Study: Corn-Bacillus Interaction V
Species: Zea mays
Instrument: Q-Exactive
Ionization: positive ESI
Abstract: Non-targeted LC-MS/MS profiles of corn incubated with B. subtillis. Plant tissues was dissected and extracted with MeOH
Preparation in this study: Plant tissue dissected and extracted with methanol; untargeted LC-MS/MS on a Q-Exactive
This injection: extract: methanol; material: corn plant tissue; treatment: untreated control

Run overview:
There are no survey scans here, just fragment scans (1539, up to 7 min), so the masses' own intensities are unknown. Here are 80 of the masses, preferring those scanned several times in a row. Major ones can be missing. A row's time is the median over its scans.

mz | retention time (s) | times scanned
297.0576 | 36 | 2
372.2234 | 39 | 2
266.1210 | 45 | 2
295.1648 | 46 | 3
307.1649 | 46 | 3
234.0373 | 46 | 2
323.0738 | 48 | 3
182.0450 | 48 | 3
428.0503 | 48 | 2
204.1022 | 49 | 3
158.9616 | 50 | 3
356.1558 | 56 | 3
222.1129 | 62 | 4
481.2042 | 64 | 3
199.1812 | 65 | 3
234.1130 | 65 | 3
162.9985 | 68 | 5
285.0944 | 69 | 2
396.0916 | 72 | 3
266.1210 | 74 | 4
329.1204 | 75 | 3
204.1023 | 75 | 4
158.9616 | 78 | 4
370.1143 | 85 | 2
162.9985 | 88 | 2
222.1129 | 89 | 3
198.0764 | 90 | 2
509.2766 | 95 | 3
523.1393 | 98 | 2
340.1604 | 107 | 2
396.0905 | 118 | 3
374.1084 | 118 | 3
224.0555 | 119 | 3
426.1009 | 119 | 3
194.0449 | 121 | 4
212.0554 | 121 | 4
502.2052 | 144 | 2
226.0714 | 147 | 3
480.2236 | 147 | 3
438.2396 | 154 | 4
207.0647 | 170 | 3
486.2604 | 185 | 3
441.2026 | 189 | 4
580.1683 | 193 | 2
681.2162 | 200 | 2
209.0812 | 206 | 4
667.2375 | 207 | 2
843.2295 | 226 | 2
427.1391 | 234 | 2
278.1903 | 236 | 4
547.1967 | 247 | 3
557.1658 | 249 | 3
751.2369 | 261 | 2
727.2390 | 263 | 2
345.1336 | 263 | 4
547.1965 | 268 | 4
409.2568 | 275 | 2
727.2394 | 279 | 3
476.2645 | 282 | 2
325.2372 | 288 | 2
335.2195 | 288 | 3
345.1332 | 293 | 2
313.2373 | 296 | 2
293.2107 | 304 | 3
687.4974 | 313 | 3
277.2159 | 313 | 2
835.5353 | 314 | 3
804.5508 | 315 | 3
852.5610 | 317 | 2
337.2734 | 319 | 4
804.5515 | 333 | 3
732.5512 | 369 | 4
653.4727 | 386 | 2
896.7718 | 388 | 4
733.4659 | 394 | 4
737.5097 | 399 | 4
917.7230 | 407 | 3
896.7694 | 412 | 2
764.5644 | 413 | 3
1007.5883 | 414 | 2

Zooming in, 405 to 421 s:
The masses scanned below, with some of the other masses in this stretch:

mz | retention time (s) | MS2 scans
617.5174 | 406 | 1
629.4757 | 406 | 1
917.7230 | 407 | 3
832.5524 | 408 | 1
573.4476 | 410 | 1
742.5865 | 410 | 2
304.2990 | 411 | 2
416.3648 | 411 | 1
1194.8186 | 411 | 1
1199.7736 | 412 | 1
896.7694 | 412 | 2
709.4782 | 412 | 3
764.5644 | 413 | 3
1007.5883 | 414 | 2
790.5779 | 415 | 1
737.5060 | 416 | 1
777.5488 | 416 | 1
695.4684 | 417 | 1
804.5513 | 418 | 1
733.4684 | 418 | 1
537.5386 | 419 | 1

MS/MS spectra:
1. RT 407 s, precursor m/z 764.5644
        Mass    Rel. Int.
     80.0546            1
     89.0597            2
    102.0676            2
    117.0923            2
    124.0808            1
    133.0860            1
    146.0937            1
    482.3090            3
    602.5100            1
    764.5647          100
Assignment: Probably HexCer 36:2;O3, C42H79NO9, as [M+Na]+. This scan alone may not settle the call. Estimated probability 0.76.
Annotated peaks: 146.0937 C8H13NNa+; 602.5100 C36H69NNaO4+; 764.5647 C42H79NNaO9+ (precursor)

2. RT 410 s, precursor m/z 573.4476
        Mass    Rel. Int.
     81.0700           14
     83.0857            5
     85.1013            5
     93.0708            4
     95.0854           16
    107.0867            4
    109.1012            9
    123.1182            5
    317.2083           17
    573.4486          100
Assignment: Tentative composition C34H62NaO5+.
Annotated peaks: 81.0700 C6H9+; 83.0857 C6H11+; 85.1013 C6H13+; 93.0708 C7H9+; 95.0854 C7H11+; 109.1012 C8H13+; 317.2083 C18H30NaO3+; 573.4486 C34H62NaO5+ (precursor)

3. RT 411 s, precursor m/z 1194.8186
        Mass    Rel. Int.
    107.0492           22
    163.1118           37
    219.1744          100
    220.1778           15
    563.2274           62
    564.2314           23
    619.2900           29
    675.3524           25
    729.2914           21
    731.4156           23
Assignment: [M+NH4]+ of C73H108O12, probably Antioxidant 1010, CC(C)(C)c1cc(CCC(=O)OCC(COC(=O)CCc2cc(C(C)(C)C)c(O)c(C(C)(C)C)c2)(COC(=O)CCc2cc(C(C)(C)C)c(O)c(C(C)(C)C)c2)COC(=O)CCc2cc(C(C)(C)C)c(O)c(C(C)(C)C)c2)cc(C(C)(C)C)c1O. Estimated probability 0.83.
Structure candidates for C73H108O12 [M+NH4]+, most likely first: Antioxidant 1010, CC(C)(C)c1cc(CCC(=O)OCC(COC(=O)CCc2cc(C(C)(C)C)c(O)c(C(C)(C)C)c2)(COC(=O)CCc2cc(C(C)(C)C)c(O)c(C(C)(C)C)c2)COC(=O)CCc2cc(C(C)(C)C)c(O)c(C(C)(C)C)c2)cc(C(C)(C)C)c1O: 0.83; not listed: 0.17
Annotated peaks: 107.0492 C7H7O+ hydroxybenzyl; 163.1118 C11H15O+; 219.1744 C15H23O+ from *Cc1cc(C(C)(C)C)c(O)c(C(C)(C)C)c1; 675.3524 C40H51O9+; 729.2914 C41H45O12+; 731.4156 C44H59O9+

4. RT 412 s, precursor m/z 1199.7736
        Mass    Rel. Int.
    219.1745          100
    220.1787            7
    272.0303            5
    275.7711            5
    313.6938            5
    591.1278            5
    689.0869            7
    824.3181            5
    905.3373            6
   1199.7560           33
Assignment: Appears at about the same time as scan 3, and together they fit one molecule, C73H108O12, as [M+NH4]+ there and [M+Na]+ here. [M+Na]+ of C73H108O12, probably Antioxidant 1010, CC(C)(C)c1cc(CCC(=O)OCC(COC(=O)CCc2cc(C(C)(C)C)c(O)c(C(C)(C)C)c2)(COC(=O)CCc2cc(C(C)(C)C)c(O)c(C(C)(C)C)c2)COC(=O)CCc2cc(C(C)(C)C)c(O)c(C(C)(C)C)c2)cc(C(C)(C)C)c1O. This scan alone may not settle the call. Estimated probability 0.89.
Structure candidates for C73H108O12 [M+Na]+, most likely first: Antioxidant 1010, CC(C)(C)c1cc(CCC(=O)OCC(COC(=O)CCc2cc(C(C)(C)C)c(O)c(C(C)(C)C)c2)(COC(=O)CCc2cc(C(C)(C)C)c(O)c(C(C)(C)C)c2)COC(=O)CCc2cc(C(C)(C)C)c(O)c(C(C)(C)C)c2)cc(C(C)(C)C)c1O: 0.89; not listed: 0.11
Annotated peaks: 219.1745 C15H23O+ from *Cc1cc(C(C)(C)C)c(O)c(C(C)(C)C)c1

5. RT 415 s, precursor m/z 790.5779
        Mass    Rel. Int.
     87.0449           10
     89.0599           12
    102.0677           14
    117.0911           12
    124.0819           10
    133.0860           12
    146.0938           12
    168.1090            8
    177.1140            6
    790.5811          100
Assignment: Tentatively the lipid HexCer 38:3;O3 (C44H81NO9, [M+Na]+). Another ion of the same compound would help confirm this. Estimated probability 0.60.
Annotated peaks: 87.0449 C4H7O2+; 117.0911 C6H13O2+; 146.0938 C8H13NNa+; 790.5811 C44H81NNaO9+ (precursor)

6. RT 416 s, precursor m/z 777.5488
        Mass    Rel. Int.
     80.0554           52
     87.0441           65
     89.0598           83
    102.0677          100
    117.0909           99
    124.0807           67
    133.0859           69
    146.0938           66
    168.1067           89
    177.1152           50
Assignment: Tentative composition C40H77N2O12+. Estimated probability 0.68.
Annotated peaks: 87.0441 C4H7O2+; 89.0598 C4H9O2+; 117.0909 C6H13O2+; 133.0859 C6H13O3+; 177.1152 C11H15NO+•

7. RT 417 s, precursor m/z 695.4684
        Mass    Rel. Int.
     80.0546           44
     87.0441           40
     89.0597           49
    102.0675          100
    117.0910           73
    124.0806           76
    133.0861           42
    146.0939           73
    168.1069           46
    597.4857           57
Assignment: Low-mass fragments fit 133.0861 C6H13O3+, 89.0597 C4H9O2+, 87.0441 C4H7O2+.

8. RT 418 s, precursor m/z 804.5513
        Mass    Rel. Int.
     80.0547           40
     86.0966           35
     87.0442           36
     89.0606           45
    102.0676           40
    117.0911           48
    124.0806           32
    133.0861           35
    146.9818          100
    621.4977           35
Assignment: Tentatively the lipid PC 36:4 (C44H80NO8P, [M+Na]+). This scan alone may not settle the call. Estimated probability 0.56.
Annotated peaks: 86.0966 C5H12N+; 87.0442 C4H7O2+; 117.0911 C6H13O2+; 146.9818 C2H5NaO4P+

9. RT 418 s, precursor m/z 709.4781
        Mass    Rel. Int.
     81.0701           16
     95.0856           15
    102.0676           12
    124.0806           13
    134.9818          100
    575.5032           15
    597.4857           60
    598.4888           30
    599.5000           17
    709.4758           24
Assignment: Likely formula C38H71O8P ([M+Na]+, ion C38H71NaO8P+). Estimated probability 0.99. Likely class: Glycerophospholipids.
Structure candidates for C38H71O8P [M+Na]+, most likely first: CCCCCC=CCC=CCCCCCCCC(=O)OC(COC(=O)CCCCCCCCCCCCCCC)COP(=O)(O)OC: 0.21; CCCC=CCC=CCCCCCCCC(=O)OC(COC(=O)CCCCCCCCCCCCCCCCC)COP(=O)(O)OC: 0.04; CCCCCC=CCC=CCCCCCCCCCC(=O)OC(COC(=O)CCCCCCCCCCCCC)COP(=O)(O)OC: 0.03; CCCCCCC=CCC=CCCCCCCCC(=O)OC(COC(=O)CCCCCCCCCCCCCC)COP(=O)(O)OC: 0.03; not listed: 0.69
Annotated peaks: 81.0701 C6H9+; 95.0856 C7H11+; 134.9818 CH5NaO4P+; 599.5000 C37H68NaO4+; 709.4758 C38H71NaO8P+ (precursor)

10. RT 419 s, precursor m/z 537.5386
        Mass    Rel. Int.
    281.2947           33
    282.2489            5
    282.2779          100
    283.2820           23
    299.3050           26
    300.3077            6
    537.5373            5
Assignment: [M+H]+ of C34H68N2O2; a weak lead is N-[2-(hexadecanoylamino)ethyl]hexadecanamide, CCCCCCCCCCCCCCCC(=O)NCCNC(=O)CCCCCCCCCCCCCCC or something close to it. Estimated probability 0.68. Likely class: Fatty Acyls.
Annotated peaks: 281.2947 C18H37N2+; 282.2779 C18H36NO+; 299.3050 C18H39N2O+; 537.5373 C34H69N2O2+ (precursor)

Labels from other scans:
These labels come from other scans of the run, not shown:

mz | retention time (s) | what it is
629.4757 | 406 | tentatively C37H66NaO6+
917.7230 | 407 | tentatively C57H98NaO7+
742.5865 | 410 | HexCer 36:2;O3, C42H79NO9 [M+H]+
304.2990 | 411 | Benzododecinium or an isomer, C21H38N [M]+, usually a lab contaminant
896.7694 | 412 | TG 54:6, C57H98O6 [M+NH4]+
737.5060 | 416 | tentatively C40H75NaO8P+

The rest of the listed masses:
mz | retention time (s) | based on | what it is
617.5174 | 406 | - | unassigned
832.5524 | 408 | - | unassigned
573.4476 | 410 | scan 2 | tentatively C34H62NaO5+
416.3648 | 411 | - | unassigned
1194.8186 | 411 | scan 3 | likely Antioxidant 1010, C73H108O12 [M+NH4]+, usually a lab contaminant
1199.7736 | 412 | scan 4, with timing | probably [M+Na]+ of the molecule that gives 1194.8186 (likely Antioxidant 1010), usually a lab contaminant
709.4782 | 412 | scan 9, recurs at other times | probably C38H71O8P [M+Na]+ (perhaps background, or a peak's tail)
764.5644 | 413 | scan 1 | likely HexCer 36:2;O3, C42H79NO9 [M+Na]+
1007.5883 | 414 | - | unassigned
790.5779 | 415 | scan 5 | tentatively HexCer 38:3;O3, C44H81NO9 [M+Na]+
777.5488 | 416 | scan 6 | tentatively C40H77N2O12+
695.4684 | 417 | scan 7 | unassigned
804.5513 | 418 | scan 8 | tentatively PC 36:4, C44H80NO8P [M+Na]+
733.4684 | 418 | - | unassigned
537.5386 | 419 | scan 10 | tentatively N-[2-(hexadecanoylamino)ethyl]hexadecanamide or an isomer, C34H68N2O2 [M+H]+, usually a lab contaminant

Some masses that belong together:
- At 411 s, 2 masses probably come from one molecule, likely Antioxidant 1010 (C73H108O12), usually a lab contaminant: 1194.8186 [M+NH4]+ and 1199.7736 [M+Na]+.